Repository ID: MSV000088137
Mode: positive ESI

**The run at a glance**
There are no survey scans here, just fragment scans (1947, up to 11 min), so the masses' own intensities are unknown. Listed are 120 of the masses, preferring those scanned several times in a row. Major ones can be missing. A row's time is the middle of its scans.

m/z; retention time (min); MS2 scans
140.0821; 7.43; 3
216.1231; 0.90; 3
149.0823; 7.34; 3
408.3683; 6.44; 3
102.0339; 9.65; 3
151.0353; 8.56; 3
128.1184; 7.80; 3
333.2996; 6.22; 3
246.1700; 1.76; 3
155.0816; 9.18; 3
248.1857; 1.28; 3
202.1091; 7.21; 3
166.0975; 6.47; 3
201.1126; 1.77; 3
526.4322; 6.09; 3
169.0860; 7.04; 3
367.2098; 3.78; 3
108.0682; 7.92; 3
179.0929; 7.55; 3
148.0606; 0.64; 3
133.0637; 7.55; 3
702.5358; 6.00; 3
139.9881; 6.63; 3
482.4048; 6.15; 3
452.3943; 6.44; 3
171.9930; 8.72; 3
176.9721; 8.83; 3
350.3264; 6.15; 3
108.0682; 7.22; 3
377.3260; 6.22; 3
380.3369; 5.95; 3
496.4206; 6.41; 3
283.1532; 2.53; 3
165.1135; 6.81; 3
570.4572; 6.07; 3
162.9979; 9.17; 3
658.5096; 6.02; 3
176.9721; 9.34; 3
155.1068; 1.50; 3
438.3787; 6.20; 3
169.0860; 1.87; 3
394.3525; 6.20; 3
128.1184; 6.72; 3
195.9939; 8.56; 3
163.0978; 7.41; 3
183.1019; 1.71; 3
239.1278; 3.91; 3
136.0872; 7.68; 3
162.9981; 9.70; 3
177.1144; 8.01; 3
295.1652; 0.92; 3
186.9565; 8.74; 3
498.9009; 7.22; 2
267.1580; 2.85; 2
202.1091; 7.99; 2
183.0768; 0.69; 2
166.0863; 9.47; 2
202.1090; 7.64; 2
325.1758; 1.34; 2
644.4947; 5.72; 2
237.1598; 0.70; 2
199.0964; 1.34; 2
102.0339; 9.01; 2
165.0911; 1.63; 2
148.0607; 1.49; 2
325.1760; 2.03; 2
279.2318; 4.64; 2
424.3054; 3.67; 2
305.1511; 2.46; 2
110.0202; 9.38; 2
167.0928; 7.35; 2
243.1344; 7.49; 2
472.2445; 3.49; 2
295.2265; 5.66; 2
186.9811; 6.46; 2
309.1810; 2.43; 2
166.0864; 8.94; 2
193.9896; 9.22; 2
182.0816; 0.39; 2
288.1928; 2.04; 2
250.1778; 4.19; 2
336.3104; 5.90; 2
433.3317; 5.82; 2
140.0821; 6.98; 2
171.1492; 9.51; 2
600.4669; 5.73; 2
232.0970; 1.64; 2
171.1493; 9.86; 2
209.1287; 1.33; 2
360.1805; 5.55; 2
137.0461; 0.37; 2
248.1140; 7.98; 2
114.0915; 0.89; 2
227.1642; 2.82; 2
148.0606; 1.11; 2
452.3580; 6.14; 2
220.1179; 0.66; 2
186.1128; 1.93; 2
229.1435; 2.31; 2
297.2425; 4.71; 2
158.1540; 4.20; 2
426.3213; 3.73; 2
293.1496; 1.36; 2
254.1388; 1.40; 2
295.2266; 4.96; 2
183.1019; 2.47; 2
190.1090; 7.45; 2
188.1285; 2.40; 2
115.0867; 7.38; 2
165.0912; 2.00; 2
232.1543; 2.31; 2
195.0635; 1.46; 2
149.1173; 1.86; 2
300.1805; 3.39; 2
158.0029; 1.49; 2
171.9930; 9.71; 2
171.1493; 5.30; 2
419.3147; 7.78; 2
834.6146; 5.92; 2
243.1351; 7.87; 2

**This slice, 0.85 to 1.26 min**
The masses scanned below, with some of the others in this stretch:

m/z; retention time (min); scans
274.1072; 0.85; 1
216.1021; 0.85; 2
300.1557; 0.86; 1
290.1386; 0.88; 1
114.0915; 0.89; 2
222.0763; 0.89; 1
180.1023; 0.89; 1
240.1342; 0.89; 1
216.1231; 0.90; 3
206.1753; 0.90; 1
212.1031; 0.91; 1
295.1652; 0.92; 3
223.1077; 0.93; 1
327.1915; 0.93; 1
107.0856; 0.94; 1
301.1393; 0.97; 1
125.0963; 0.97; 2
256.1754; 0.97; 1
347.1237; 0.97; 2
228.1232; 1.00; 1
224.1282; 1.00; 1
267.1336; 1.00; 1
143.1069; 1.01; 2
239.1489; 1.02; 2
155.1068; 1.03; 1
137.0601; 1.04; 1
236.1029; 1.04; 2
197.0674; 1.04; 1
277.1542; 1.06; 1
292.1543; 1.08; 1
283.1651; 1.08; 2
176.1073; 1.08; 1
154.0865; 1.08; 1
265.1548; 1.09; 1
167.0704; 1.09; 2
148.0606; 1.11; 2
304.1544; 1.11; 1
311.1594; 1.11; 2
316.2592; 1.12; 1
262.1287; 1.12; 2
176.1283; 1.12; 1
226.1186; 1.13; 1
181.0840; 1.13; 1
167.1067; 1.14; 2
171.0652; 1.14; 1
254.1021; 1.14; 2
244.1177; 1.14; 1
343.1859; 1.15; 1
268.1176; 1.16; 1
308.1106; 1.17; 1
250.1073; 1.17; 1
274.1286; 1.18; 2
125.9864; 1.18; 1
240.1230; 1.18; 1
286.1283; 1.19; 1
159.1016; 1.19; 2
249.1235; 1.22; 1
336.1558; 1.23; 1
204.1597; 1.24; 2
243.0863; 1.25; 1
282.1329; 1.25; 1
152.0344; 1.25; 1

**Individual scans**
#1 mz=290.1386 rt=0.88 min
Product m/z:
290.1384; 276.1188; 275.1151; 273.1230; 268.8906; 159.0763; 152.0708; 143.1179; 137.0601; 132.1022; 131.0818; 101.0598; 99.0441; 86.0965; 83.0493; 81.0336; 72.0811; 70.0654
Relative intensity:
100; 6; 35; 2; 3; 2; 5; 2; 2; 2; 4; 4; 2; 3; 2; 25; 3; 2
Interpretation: The ion is C16H20NO4+. (p = 0.99).
Peaks:
- 70.0654: C4H8N+
- 72.0811: C4H10N+
- 81.0336: C5H5O+
- 83.0493: C5H7O+
- 86.0965: C5H12N+
- 99.0441: C5H7O2+
- 101.0598: C5H9O2+
- 132.1022: C6H14NO2+
- 137.0601: C8H9O2+
- 152.0708: C8H10NO2+
- 275.1151: C15H17NO4+•
- 290.1384: C16H20NO4+ precursor

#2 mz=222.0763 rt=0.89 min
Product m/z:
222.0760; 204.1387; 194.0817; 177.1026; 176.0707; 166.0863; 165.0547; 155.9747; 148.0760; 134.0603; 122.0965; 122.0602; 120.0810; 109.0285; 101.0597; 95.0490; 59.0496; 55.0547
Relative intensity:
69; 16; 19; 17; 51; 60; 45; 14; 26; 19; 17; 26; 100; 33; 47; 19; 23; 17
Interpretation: The ion is C11H12NO4+. (p = 0.99).
Peaks:
- 55.0547: C4H7+
- 59.0496: C3H7O+
- 95.0490: C6H7O+
- 101.0597: C5H9O2+
- 109.0285: C6H5O2+
- 120.0810: C8H10N+
- 122.0602: C7H8NO+
- 122.0965: C8H12N+
- 134.0603: C8H8NO+
- 148.0760: C9H10NO+
- 165.0547: C9H9O3+
- 166.0863: C9H12NO2+
- 176.0707: C10H10NO2+
- 194.0817: C10H12NO3+
- 222.0760: C11H12NO4+ precursor

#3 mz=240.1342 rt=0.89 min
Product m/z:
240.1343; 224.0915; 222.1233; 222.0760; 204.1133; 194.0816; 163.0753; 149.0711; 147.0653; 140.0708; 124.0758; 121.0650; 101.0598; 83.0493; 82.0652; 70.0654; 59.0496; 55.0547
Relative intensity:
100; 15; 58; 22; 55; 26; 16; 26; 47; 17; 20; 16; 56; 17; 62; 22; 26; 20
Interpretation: Best ion formula, uncertain: C11H18N3O3+. (p = 0.83).
Peaks:
- 55.0547: C4H7+
- 59.0496: C3H7O+
- 70.0654: C4H8N+
- 82.0652: C5H8N+
- 83.0493: C5H7O+
- 101.0598: C5H9O2+
- 121.0650: C8H9O+
- 124.0758: C7H10NO+
- 140.0708: C7H10NO2+
- 149.0711: C8H9N2O+
- 163.0753: C10H11O2+
- 194.0816: C10H12NO3+
- 204.1133: C11H14N3O+
- 222.1233: C11H16N3O2+
- 240.1343: C11H18N3O3+ precursor
Candidates for C11H17N3O3 [M+H]+, with the chance of each:
- 0.04 CC12CC3C4NC(=N)NC3(C)C(O)(CC1O4)O2
- 0.04 CC12CC3=CNC(=N)NC3(C)C(O)(CC1O)O2
- 0.03 CC1(C)CC2(O)CC(C(=O)[O-])C3CNC(=[N+]32)N1
- 0.89 none of these

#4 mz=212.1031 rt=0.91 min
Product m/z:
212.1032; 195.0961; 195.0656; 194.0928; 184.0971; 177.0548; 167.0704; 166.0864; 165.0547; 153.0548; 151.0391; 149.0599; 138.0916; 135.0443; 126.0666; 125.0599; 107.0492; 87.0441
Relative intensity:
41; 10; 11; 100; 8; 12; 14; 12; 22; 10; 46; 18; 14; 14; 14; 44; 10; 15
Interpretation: Likely formula C9H13N3O3 ([M+H]+, ion C9H14N3O3+). (p = 0.96).
Peaks:
- 87.0441: C4H7O2+
- 107.0492: C7H7O+
- 125.0599: C7H9O2+
- 126.0666: C5H8N3O+
- 135.0443: C8H7O2+
- 138.0916: C8H12NO+
- 151.0391: C8H7O3+
- 153.0548: C8H9O3+
- 194.0928: C9H12N3O2+
- 212.1032: C9H14N3O3+ precursor

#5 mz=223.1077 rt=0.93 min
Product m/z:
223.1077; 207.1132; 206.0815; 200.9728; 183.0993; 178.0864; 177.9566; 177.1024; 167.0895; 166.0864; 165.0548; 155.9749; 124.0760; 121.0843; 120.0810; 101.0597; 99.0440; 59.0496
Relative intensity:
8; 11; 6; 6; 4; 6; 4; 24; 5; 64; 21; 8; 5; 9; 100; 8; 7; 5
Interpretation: [M+H]+ of C11H14N2O3. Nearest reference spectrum Glycyl-L-phenylalanine, NCC(=O)NC(Cc1ccccc1)C(=O)O; the fit is partial, so an isomer is as likely.
Peaks:
- 101.0597: C5H9O2+
- 120.0810: C8H10N+
- 165.0548: C9H9O3+
- 166.0864: C9H12NO2+
- 177.1024: C10H13N2O+
- 178.0864: C10H12NO2+
- 206.0815: C11H12NO3+
- 223.1077: C11H15N2O3+ precursor

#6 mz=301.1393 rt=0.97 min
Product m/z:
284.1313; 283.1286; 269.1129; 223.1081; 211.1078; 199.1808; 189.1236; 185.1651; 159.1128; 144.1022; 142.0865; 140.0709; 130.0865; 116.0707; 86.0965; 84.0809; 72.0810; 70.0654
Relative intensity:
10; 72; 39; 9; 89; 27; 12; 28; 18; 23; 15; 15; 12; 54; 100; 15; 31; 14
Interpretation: Likely formula C13H20N2O6 ([M+H]+, ion C13H21N2O6+). (p = 0.79).
Peaks:
- 70.0654: C4H8N+
- 72.0810: C4H10N+
- 84.0809: C5H10N+
- 86.0965: C5H12N+
- 116.0707: C5H10NO2+
- 130.0865: C6H12NO2+
- 140.0709: C7H10NO2+
- 142.0865: C7H12NO2+
- 144.1022: C7H14NO2+
- 159.1128: C7H15N2O2+
- 185.1651: C10H21N2O+
- 189.1236: C8H17N2O3+
- 211.1078: C10H15N2O3+
- 223.1081: C11H15N2O3+
- 269.1129: C12H17N2O5+
- 283.1286: C13H19N2O5+

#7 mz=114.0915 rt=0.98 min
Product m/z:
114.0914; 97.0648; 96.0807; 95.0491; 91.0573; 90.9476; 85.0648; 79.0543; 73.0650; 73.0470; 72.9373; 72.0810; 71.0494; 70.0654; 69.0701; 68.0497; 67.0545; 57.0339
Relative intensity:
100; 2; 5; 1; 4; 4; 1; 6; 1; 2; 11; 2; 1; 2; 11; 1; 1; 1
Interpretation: The ion is C6H12NO+. (p = 1.00).
Peaks:
- 57.0339: C3H5O+
- 67.0545: C5H7+
- 68.0497: C4H6N+
- 69.0701: C5H9+
- 70.0654: C4H8N+
- 71.0494: C4H7O+
- 72.0810: C4H10N+
- 73.0650: C4H9O+
- 79.0543: C6H7+
- 85.0648: C5H9O+
- 96.0807: C6H10N+
- 97.0648: C6H9O+
- 114.0914: C6H12NO+ precursor

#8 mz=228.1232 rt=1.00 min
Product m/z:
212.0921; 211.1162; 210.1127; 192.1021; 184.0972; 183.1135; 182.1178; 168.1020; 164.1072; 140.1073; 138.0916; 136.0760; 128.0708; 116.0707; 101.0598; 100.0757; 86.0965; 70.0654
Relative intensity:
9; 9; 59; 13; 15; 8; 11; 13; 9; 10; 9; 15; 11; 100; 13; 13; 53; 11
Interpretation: The ion is C11H18NO4+. (p = 1.00).
Peaks:
- 70.0654: C4H8N+
- 86.0965: C5H12N+
- 100.0757: C5H10NO+
- 101.0598: C5H9O2+
- 116.0707: C5H10NO2+
- 128.0708: C6H10NO2+
- 136.0760: C8H10NO+
- 138.0916: C8H12NO+
- 140.1073: C8H14NO+
- 164.1072: C10H14NO+
- 168.1020: C9H14NO2+
- 182.1178: C10H16NO2+
- 184.0972: C9H14NO3+
- 192.1021: C11H14NO2+
- 210.1127: C11H16NO3+
- 212.0921: C10H14NO4+

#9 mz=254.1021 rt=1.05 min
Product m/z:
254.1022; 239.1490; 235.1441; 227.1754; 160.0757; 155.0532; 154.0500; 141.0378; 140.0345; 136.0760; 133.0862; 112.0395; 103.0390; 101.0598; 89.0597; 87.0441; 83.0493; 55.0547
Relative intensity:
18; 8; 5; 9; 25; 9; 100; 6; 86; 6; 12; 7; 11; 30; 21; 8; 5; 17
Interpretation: Likely formula C12H15NO5 ([M+H]+, ion C12H16NO5+). (p = 0.98).
Peaks:
- 55.0547: C4H7+
- 83.0493: C5H7O+
- 87.0441: C4H7O2+
- 89.0597: C4H9O2+
- 101.0598: C5H9O2+
- 103.0390: C4H7O3+
- 112.0395: C5H6NO2+
- 133.0862: C6H13O3+
- 136.0760: C8H10NO+
- 140.0345: C6H6NO3+
- 154.0500: C7H8NO3+
- 160.0757: C10H10NO+
- 254.1022: C12H16NO5+ precursor

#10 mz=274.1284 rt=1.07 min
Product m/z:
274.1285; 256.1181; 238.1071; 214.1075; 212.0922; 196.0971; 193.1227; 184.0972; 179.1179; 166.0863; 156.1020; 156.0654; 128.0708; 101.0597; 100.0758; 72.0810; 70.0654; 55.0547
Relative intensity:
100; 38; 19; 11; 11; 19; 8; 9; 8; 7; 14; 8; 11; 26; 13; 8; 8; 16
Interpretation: The ion is C12H20NO6+. (p = 0.99).
Peaks:
- 55.0547: C4H7+
- 70.0654: C4H8N+
- 72.0810: C4H10N+
- 100.0758: C5H10NO+
- 101.0597: C5H9O2+
- 128.0708: C6H10NO2+
- 156.0654: C7H10NO3+
- 156.1020: C8H14NO2+
- 166.0863: C9H12NO2+
- 184.0972: C9H14NO3+
- 196.0971: C10H14NO3+
- 212.0922: C10H14NO4+
- 214.1075: C10H16NO4+
- 238.1071: C12H16NO4+
- 256.1181: C12H18NO5+
- 274.1285: C12H20NO6+ precursor

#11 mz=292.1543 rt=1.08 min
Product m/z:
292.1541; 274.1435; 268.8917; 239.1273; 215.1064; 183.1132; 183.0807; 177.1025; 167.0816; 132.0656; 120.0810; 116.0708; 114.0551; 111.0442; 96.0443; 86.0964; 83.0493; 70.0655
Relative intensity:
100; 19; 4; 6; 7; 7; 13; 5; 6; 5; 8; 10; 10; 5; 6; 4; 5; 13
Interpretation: Best ion formula, uncertain: C16H22NO4+. (p = 0.81).
Peaks:
- 70.0655: C4H8N+
- 83.0493: C5H7O+
- 86.0964: C5H12N+
- 96.0443: C5H6NO+
- 111.0442: C6H7O2+
- 114.0551: C5H8NO2+
- 116.0708: C5H10NO2+
- 120.0810: C8H10N+
- 132.0656: C5H10NO3+
- 183.0807: C13H11O+
- 215.1064: C14H15O2+
- 239.1273: C13H19O4+
- 274.1435: C16H20NO3+
- 292.1541: C16H22NO4+ precursor

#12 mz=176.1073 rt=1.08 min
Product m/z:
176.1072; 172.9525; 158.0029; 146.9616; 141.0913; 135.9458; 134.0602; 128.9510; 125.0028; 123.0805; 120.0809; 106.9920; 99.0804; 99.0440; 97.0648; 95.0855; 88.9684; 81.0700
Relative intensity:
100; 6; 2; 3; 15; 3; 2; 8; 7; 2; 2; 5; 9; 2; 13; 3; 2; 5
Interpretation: Precursor loses C3H6 to 134.0602. Fragments with one fitting formula: 123.0805 C8H11O+, 120.0809 C8H10N+, 97.0648 C6H9O+, 95.0855 C7H11+, 81.0700 C6H9+.

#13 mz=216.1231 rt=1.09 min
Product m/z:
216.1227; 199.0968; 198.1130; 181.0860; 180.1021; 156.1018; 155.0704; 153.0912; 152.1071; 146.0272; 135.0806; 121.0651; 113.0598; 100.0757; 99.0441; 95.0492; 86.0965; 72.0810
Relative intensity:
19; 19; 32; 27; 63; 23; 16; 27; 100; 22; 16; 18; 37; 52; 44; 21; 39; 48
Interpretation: [M+H]+ of C10H17NO4; best candidate, uncertain: 3-methyl-2-(4-oxopentanoylamino)butanoic acid, CC(=O)CCC(=O)NC(C(=O)O)C(C)C. (p = 0.63).
Peaks:
- 72.0810: C4H10N+
- 86.0965: C5H12N+
- 95.0492: C6H7O+
- 99.0441: C5H7O2+
- 100.0757: C5H10NO+
- 113.0598: C6H9O2+
- 121.0651: C8H9O+
- 135.0806: C9H11O+
- 152.1071: C9H14NO+
- 153.0912: C9H13O2+
- 155.0704: C8H11O3+
- 156.1018: C8H14NO2+
- 180.1021: C10H14NO2+
- 181.0860: C10H13O3+
- 198.1130: C10H16NO3+
- 199.0968: C10H15O4+
- 216.1227: C10H18NO4+ precursor
Candidates for C10H17NO4 [M+H]+, with the chance of each:
- 0.63 3-methyl-2-(4-oxopentanoylamino)butanoic acid, CC(=O)CCC(=O)NC(C(=O)O)C(C)C
- 0.37 none of these

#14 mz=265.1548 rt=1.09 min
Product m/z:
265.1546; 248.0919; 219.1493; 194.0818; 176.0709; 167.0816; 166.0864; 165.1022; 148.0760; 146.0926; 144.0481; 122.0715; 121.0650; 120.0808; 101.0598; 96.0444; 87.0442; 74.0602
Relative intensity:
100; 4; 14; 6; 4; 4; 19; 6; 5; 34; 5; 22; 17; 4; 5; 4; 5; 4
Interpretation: Likely formula C14H20N2O3 ([M+H]+, ion C14H21N2O3+). This scan alone may not settle the call. (p = 0.76).
Peaks:
- 74.0602: C3H8NO+
- 87.0442: C4H7O2+
- 96.0444: C5H6NO+
- 101.0598: C5H9O2+
- 120.0808: C8H10N+
- 121.0650: C8H9O+
- 148.0760: C9H10NO+
- 165.1022: C9H13N2O+
- 166.0864: C9H12NO2+
- 167.0816: C8H11N2O2+
- 176.0709: C10H10NO2+
- 194.0818: C10H12NO3+
- 219.1493: C13H19N2O+
- 265.1546: C14H21N2O3+ precursor

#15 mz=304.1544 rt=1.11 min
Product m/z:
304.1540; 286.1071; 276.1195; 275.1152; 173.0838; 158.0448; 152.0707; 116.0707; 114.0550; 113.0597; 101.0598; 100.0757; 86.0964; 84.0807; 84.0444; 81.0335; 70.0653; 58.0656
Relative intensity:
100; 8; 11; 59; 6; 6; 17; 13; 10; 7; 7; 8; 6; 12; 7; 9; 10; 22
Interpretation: Best ion formula, uncertain: C17H22NO4+. (p = 0.78).
Peaks:
- 58.0656: C3H8N+
- 70.0653: C4H8N+
- 81.0335: C5H5O+
- 84.0444: C4H6NO+
- 84.0807: C5H10N+
- 86.0964: C5H12N+
- 100.0757: C5H10NO+
- 101.0598: C5H9O2+
- 113.0597: C6H9O2+
- 114.0550: C5H8NO2+
- 116.0707: C5H10NO2+
- 152.0707: C8H10NO2+
- 158.0448: C6H8NO4+
- 173.0838: C11H11NO+•
- 275.1152: C15H17NO4+•
- 304.1540: C17H22NO4+ precursor

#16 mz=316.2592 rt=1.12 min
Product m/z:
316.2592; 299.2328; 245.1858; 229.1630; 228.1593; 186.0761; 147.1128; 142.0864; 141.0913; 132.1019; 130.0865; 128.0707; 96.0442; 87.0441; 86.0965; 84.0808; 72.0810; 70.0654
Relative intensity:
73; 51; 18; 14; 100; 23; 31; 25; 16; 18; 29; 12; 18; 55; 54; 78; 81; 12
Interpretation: Likely formula C16H33N3O3 ([M+H]+, ion C16H34N3O3+). (p = 0.85).
Peaks:
- 70.0654: C4H8N+
- 72.0810: C4H10N+
- 84.0808: C5H10N+
- 86.0965: C5H12N+
- 87.0441: C4H7O2+
- 96.0442: C5H6NO+
- 128.0707: C6H10NO2+
- 130.0865: C6H12NO2+
- 132.1019: C6H14NO2+
- 141.0913: C8H13O2+
- 142.0864: C7H12NO2+
- 147.1128: C6H15N2O2+
- 228.1593: C12H22NO3+
- 245.1858: C12H25N2O3+
- 299.2328: C16H31N2O3+
- 316.2592: C16H34N3O3+ precursor

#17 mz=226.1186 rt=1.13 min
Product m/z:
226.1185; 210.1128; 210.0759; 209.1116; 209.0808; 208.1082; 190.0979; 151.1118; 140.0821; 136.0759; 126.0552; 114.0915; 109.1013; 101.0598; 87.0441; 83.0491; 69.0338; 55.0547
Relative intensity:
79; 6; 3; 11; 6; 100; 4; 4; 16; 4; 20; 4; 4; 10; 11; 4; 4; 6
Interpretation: Likely formula C10H15N3O3 ([M+H]+, ion C10H16N3O3+). (p = 0.93).
Peaks:
- 55.0547: C4H7+
- 69.0338: C4H5O+
- 87.0441: C4H7O2+
- 101.0598: C5H9O2+
- 109.1013: C8H13+
- 114.0915: C6H12NO+
- 126.0552: C6H8NO2+
- 140.0821: C6H10N3O+
- 208.1082: C10H14N3O2+
- 226.1185: C10H16N3O3+ precursor

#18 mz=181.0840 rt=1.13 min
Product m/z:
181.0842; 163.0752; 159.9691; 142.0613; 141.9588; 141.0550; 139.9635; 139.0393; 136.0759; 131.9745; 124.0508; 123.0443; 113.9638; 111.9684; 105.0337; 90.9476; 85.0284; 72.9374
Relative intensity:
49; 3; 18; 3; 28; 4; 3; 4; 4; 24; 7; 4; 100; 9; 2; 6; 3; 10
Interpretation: The ion is C8H14NaO3+. This ion alone may not settle the call. Much of the strong signal is not assigned to this ion.

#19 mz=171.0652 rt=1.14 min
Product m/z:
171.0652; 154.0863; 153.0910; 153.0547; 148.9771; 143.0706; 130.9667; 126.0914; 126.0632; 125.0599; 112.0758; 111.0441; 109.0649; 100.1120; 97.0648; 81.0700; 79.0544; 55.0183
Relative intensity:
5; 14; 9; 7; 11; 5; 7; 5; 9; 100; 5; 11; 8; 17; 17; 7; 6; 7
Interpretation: Likely formula C8H10O4 ([M+H]+, ion C8H11O4+). (p = 0.93).
Peaks:
- 55.0183: C3H3O+
- 79.0544: C6H7+
- 81.0700: C6H9+
- 97.0648: C6H9O+
- 109.0649: C7H9O+
- 111.0441: C6H7O2+
- 125.0599: C7H9O2+
- 143.0706: C7H11O3+
- 153.0547: C8H9O3+
- 171.0652: C8H11O4+ precursor

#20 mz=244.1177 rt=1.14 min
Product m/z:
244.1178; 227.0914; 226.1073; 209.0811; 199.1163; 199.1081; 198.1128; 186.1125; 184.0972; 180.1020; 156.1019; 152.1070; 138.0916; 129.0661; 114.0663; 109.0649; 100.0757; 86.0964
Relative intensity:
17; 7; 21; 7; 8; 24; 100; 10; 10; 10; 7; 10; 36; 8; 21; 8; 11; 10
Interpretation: Likely formula C11H17NO5 ([M+H]+, ion C11H18NO5+). (p = 0.92). Likely class: Carboxylic acids and derivatives.
Peaks:
- 86.0964: C5H12N+
- 100.0757: C5H10NO+
- 109.0649: C7H9O+
- 138.0916: C8H12NO+
- 152.1070: C9H14NO+
- 156.1019: C8H14NO2+
- 180.1020: C10H14NO2+
- 184.0972: C9H14NO3+
- 186.1125: C9H16NO3+
- 198.1128: C10H16NO3+
- 209.0811: C11H13O4+
- 226.1073: C11H16NO4+
- 227.0914: C11H15O5+
- 244.1178: C11H18NO5+ precursor
Candidates for C11H17NO5 [M+H]+, with the chance of each:
- 0.14 CC(C)C(NC(=O)CC=CCC(=O)O)C(=O)O (in silico)
- 0.86 none of these

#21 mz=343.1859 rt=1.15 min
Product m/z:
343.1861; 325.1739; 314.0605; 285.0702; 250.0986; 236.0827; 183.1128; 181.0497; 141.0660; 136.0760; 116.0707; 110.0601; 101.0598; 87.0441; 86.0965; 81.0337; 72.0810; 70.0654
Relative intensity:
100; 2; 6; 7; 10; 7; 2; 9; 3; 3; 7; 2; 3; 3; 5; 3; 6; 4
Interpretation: Best ion formula, uncertain: C16H27N2O6+. This scan alone may not settle the call. (p = 0.69).
Peaks:
- 70.0654: C4H8N+
- 72.0810: C4H10N+
- 81.0337: C5H5O+
- 86.0965: C5H12N+
- 87.0441: C4H7O2+
- 101.0598: C5H9O2+
- 110.0601: C6H8NO+
- 116.0707: C5H10NO2+
- 136.0760: C8H10NO+
- 141.0660: C6H9N2O2+
- 181.0497: C9H9O4+
- 183.1128: C9H15N2O2+
- 343.1861: C16H27N2O6+ precursor

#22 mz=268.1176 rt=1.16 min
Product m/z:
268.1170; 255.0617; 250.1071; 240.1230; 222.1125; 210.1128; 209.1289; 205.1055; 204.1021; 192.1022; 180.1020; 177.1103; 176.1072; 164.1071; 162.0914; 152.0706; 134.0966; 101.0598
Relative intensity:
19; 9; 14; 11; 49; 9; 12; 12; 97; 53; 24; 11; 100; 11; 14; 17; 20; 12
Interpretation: The ion is C13H18NO5+. (p = 0.99).
Peaks:
- 101.0598: C5H9O2+
- 134.0966: C9H12N+
- 152.0706: C8H10NO2+
- 162.0914: C10H12NO+
- 164.1071: C10H14NO+
- 176.1072: C11H14NO+
- 180.1020: C10H14NO2+
- 192.1022: C11H14NO2+
- 204.1021: C12H14NO2+
- 210.1128: C11H16NO3+
- 222.1125: C12H16NO3+
- 240.1230: C12H18NO4+
- 250.1071: C13H16NO4+
- 268.1170: C13H18NO5+ precursor

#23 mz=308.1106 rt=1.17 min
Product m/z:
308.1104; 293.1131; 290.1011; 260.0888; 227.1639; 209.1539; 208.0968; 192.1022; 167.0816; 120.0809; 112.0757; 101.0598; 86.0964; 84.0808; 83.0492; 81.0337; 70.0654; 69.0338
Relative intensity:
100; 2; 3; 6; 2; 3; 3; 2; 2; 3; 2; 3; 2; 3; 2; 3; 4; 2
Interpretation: Best ion formula, uncertain: C13H19NNaO6+. (p = 0.60).
Peaks:
- 69.0338: C4H5O+
- 70.0654: C4H8N+
- 81.0337: C5H5O+
- 83.0492: C5H7O+
- 84.0808: C5H10N+
- 86.0964: C5H12N+
- 101.0598: C5H9O2+
- 112.0757: C6H10NO+
- 120.0809: C8H10N+
- 192.1022: C11H14NO2+
- 208.0968: C11H14NO3+
- 260.0888: C12H15NNaO4+
- 290.1011: C13H17NNaO5+
- 308.1104: C13H19NNaO6+ precursor

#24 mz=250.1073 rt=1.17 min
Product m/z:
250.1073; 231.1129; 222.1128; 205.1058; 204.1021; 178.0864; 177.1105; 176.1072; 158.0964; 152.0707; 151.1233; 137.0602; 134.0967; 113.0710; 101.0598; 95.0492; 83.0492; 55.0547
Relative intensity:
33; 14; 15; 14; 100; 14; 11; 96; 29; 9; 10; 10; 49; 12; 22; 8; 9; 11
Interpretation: The ion is C13H16NO4+. (p = 1.00).
Peaks:
- 55.0547: C4H7+
- 83.0492: C5H7O+
- 95.0492: C6H7O+
- 101.0598: C5H9O2+
- 134.0967: C9H12N+
- 137.0602: C8H9O2+
- 152.0707: C8H10NO2+
- 158.0964: C11H12N+
- 176.1072: C11H14NO+
- 178.0864: C10H12NO2+
- 204.1021: C12H14NO2+
- 222.1128: C12H16NO3+
- 250.1073: C13H16NO4+ precursor

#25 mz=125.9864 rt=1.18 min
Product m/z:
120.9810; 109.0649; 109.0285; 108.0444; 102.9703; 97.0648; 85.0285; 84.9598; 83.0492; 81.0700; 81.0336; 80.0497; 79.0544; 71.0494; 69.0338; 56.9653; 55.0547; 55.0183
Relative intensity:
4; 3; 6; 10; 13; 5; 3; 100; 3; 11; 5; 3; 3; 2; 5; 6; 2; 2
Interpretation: Reads as calcium adduct ion (CaC3H4NO2+). (p = 0.65)

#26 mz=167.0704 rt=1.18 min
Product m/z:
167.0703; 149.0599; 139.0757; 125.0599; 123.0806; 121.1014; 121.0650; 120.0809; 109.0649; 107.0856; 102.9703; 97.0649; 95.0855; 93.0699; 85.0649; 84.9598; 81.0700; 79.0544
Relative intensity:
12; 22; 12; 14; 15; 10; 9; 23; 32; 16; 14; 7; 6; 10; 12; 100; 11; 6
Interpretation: Precursor loses H2O to 149.0599, CO to 139.0757, C2H2O to 125.0599, CO2 to 123.0806. Fragments with one fitting formula: 139.0757 C8H11O2+, 125.0599 C7H9O2+, 123.0806 C8H11O+, 121.0650 C8H9O+, 109.0649 C7H9O+, 107.0856 C8H11+, 97.0649 C6H9O+, 95.0855 C7H11+, 93.0699 C7H9+, 85.0649 C5H9O+, 81.0700 C6H9+, 79.0544 C6H7+.

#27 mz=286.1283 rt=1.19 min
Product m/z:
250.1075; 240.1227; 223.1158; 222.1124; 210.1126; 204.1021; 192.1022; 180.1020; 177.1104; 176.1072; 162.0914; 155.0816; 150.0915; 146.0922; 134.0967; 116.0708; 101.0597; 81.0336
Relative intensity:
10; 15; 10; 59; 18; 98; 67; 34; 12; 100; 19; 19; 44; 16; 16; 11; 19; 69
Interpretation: Likely formula C13H19NO6 ([M+H]+, ion C13H20NO6+). (p = 0.94).
Peaks:
- 81.0336: C5H5O+
- 101.0597: C5H9O2+
- 116.0708: C5H10NO2+
- 134.0967: C9H12N+
- 150.0915: C9H12NO+
- 162.0914: C10H12NO+
- 176.1072: C11H14NO+
- 180.1020: C10H14NO2+
- 192.1022: C11H14NO2+
- 204.1021: C12H14NO2+
- 210.1126: C11H16NO3+
- 222.1124: C12H16NO3+
- 240.1227: C12H18NO4+
- 250.1075: C13H16NO4+

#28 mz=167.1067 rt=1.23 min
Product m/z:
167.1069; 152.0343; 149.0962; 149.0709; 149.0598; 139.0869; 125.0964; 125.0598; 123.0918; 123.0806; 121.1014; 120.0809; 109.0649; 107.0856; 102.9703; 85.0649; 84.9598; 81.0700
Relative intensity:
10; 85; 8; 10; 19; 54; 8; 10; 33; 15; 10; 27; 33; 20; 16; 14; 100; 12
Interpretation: Precursor loses CH2O2 to 121.1014, C2H4O2 to 107.0856. Fragments with one fitting formula: 149.0962 C10H13O+, 139.0869 C7H11N2O+, 125.0964 C8H13O+, 125.0598 C7H9O2+, 123.0918 C7H11N2+, 123.0806 C8H11O+, 121.1014 C9H13+, 120.0809 C8H10N+, 109.0649 C7H9O+, 107.0856 C8H11+, 85.0649 C5H9O+, 81.0700 C6H9+.

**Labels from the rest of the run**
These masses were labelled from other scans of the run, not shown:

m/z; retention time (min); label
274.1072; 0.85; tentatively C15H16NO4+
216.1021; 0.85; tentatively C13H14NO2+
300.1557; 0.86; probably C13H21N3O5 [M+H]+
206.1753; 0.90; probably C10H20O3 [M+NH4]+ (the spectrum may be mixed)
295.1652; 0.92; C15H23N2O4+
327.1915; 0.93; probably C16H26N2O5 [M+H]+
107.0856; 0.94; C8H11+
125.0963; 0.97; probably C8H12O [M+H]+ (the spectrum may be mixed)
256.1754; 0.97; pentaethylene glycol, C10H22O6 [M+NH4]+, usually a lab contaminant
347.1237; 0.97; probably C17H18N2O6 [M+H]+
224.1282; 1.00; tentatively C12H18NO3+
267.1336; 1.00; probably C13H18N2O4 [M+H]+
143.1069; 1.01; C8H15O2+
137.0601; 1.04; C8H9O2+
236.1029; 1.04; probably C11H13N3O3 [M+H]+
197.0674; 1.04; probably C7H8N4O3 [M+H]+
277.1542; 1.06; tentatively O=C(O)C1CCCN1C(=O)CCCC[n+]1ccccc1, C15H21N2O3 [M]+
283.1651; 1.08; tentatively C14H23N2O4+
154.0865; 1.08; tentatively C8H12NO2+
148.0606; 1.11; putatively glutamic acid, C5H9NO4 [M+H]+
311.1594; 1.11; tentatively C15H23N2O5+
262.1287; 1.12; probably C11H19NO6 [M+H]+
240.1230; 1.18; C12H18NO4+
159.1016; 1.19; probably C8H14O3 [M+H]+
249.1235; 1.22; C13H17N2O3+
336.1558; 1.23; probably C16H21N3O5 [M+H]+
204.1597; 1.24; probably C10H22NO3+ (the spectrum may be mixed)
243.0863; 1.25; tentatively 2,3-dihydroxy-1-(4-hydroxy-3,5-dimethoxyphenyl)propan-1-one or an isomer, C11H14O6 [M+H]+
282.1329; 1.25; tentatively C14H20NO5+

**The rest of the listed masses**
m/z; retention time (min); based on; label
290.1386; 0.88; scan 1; C16H20NO4+
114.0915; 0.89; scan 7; C6H12NO+
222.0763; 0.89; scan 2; C11H12NO4+
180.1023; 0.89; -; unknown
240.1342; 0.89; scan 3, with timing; probably [M+NH4]+ of the molecule that gives 223.1077 (tentatively Glycyl-L-phenylalanine or an isomer)
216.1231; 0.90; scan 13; tentatively 3-methyl-2-(4-oxopentanoylamino)butanoic acid, C10H17NO4 [M+H]+
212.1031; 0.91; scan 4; probably C9H13N3O3 [M+H]+
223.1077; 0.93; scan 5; tentatively Glycyl-L-phenylalanine or an isomer, C11H14N2O3 [M+H]+
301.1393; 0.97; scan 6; probably C13H20N2O6 [M+H]+
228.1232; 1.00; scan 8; C11H18NO4+
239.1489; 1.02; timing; probably [M+H]+ of the molecule that gives 256.1754 (pentaethylene glycol), usually a lab contaminant
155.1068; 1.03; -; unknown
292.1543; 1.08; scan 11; tentatively C16H22NO4+
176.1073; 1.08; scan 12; unknown
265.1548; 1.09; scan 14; probably C14H20N2O3 [M+H]+
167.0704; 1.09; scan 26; unknown
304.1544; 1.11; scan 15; tentatively C17H22NO4+
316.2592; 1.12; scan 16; probably C16H33N3O3 [M+H]+
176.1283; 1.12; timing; probably [M+NH4]+ of the molecule that gives 159.1016 (C8H14O3)
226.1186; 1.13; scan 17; probably C10H15N3O3 [M+H]+
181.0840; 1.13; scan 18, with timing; probably [M+Na]+ of the molecule that gives 159.1016 (C8H14O3)
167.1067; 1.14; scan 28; unknown
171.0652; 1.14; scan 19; probably C8H10O4 [M+H]+
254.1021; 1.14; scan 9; probably C12H15NO5 [M+H]+
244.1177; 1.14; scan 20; probably C11H17NO5 [M+H]+
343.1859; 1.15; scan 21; tentatively C16H27N2O6+
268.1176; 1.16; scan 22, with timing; probably [M+H-H2O]+ of the molecule that gives 286.1283 (C13H19NO6)
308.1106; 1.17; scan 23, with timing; probably [M+Na]+ of the molecule that gives 286.1283 (C13H19NO6)
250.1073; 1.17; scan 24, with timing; probably [M+H-2H2O]+ of the molecule that gives 286.1283 (C13H19NO6)
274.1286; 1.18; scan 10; C12H20NO6+
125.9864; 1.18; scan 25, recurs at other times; probably a calcium adduct ion (perhaps background, or a peak's tail)
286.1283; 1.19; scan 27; probably C13H19NO6 [M+H]+
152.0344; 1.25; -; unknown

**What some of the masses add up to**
- At 0.93 min, 2 masses probably come from one molecule, tentatively Glycyl-L-phenylalanine or an isomer (C11H14N2O3): 223.1077 [M+H]+ and 240.1342 [M+NH4]+.
- At 0.97 min, 2 masses probably come from one molecule, pentaethylene glycol (C10H22O6), usually a lab contaminant: 256.1754 [M+NH4]+ and 239.1489 [M+H]+.
- At 1.19 min, 4 masses probably come from one molecule, C13H19NO6: 286.1283 [M+H]+, 308.1106 [M+Na]+, 268.1176 [M+H-H2O]+ and 250.1073 [M+H-2H2O]+.
- At 1.19 min, 3 masses probably come from one molecule, C8H14O3: 159.1016 [M+H]+, 181.0840 [M+Na]+ and 176.1283 [M+NH4]+.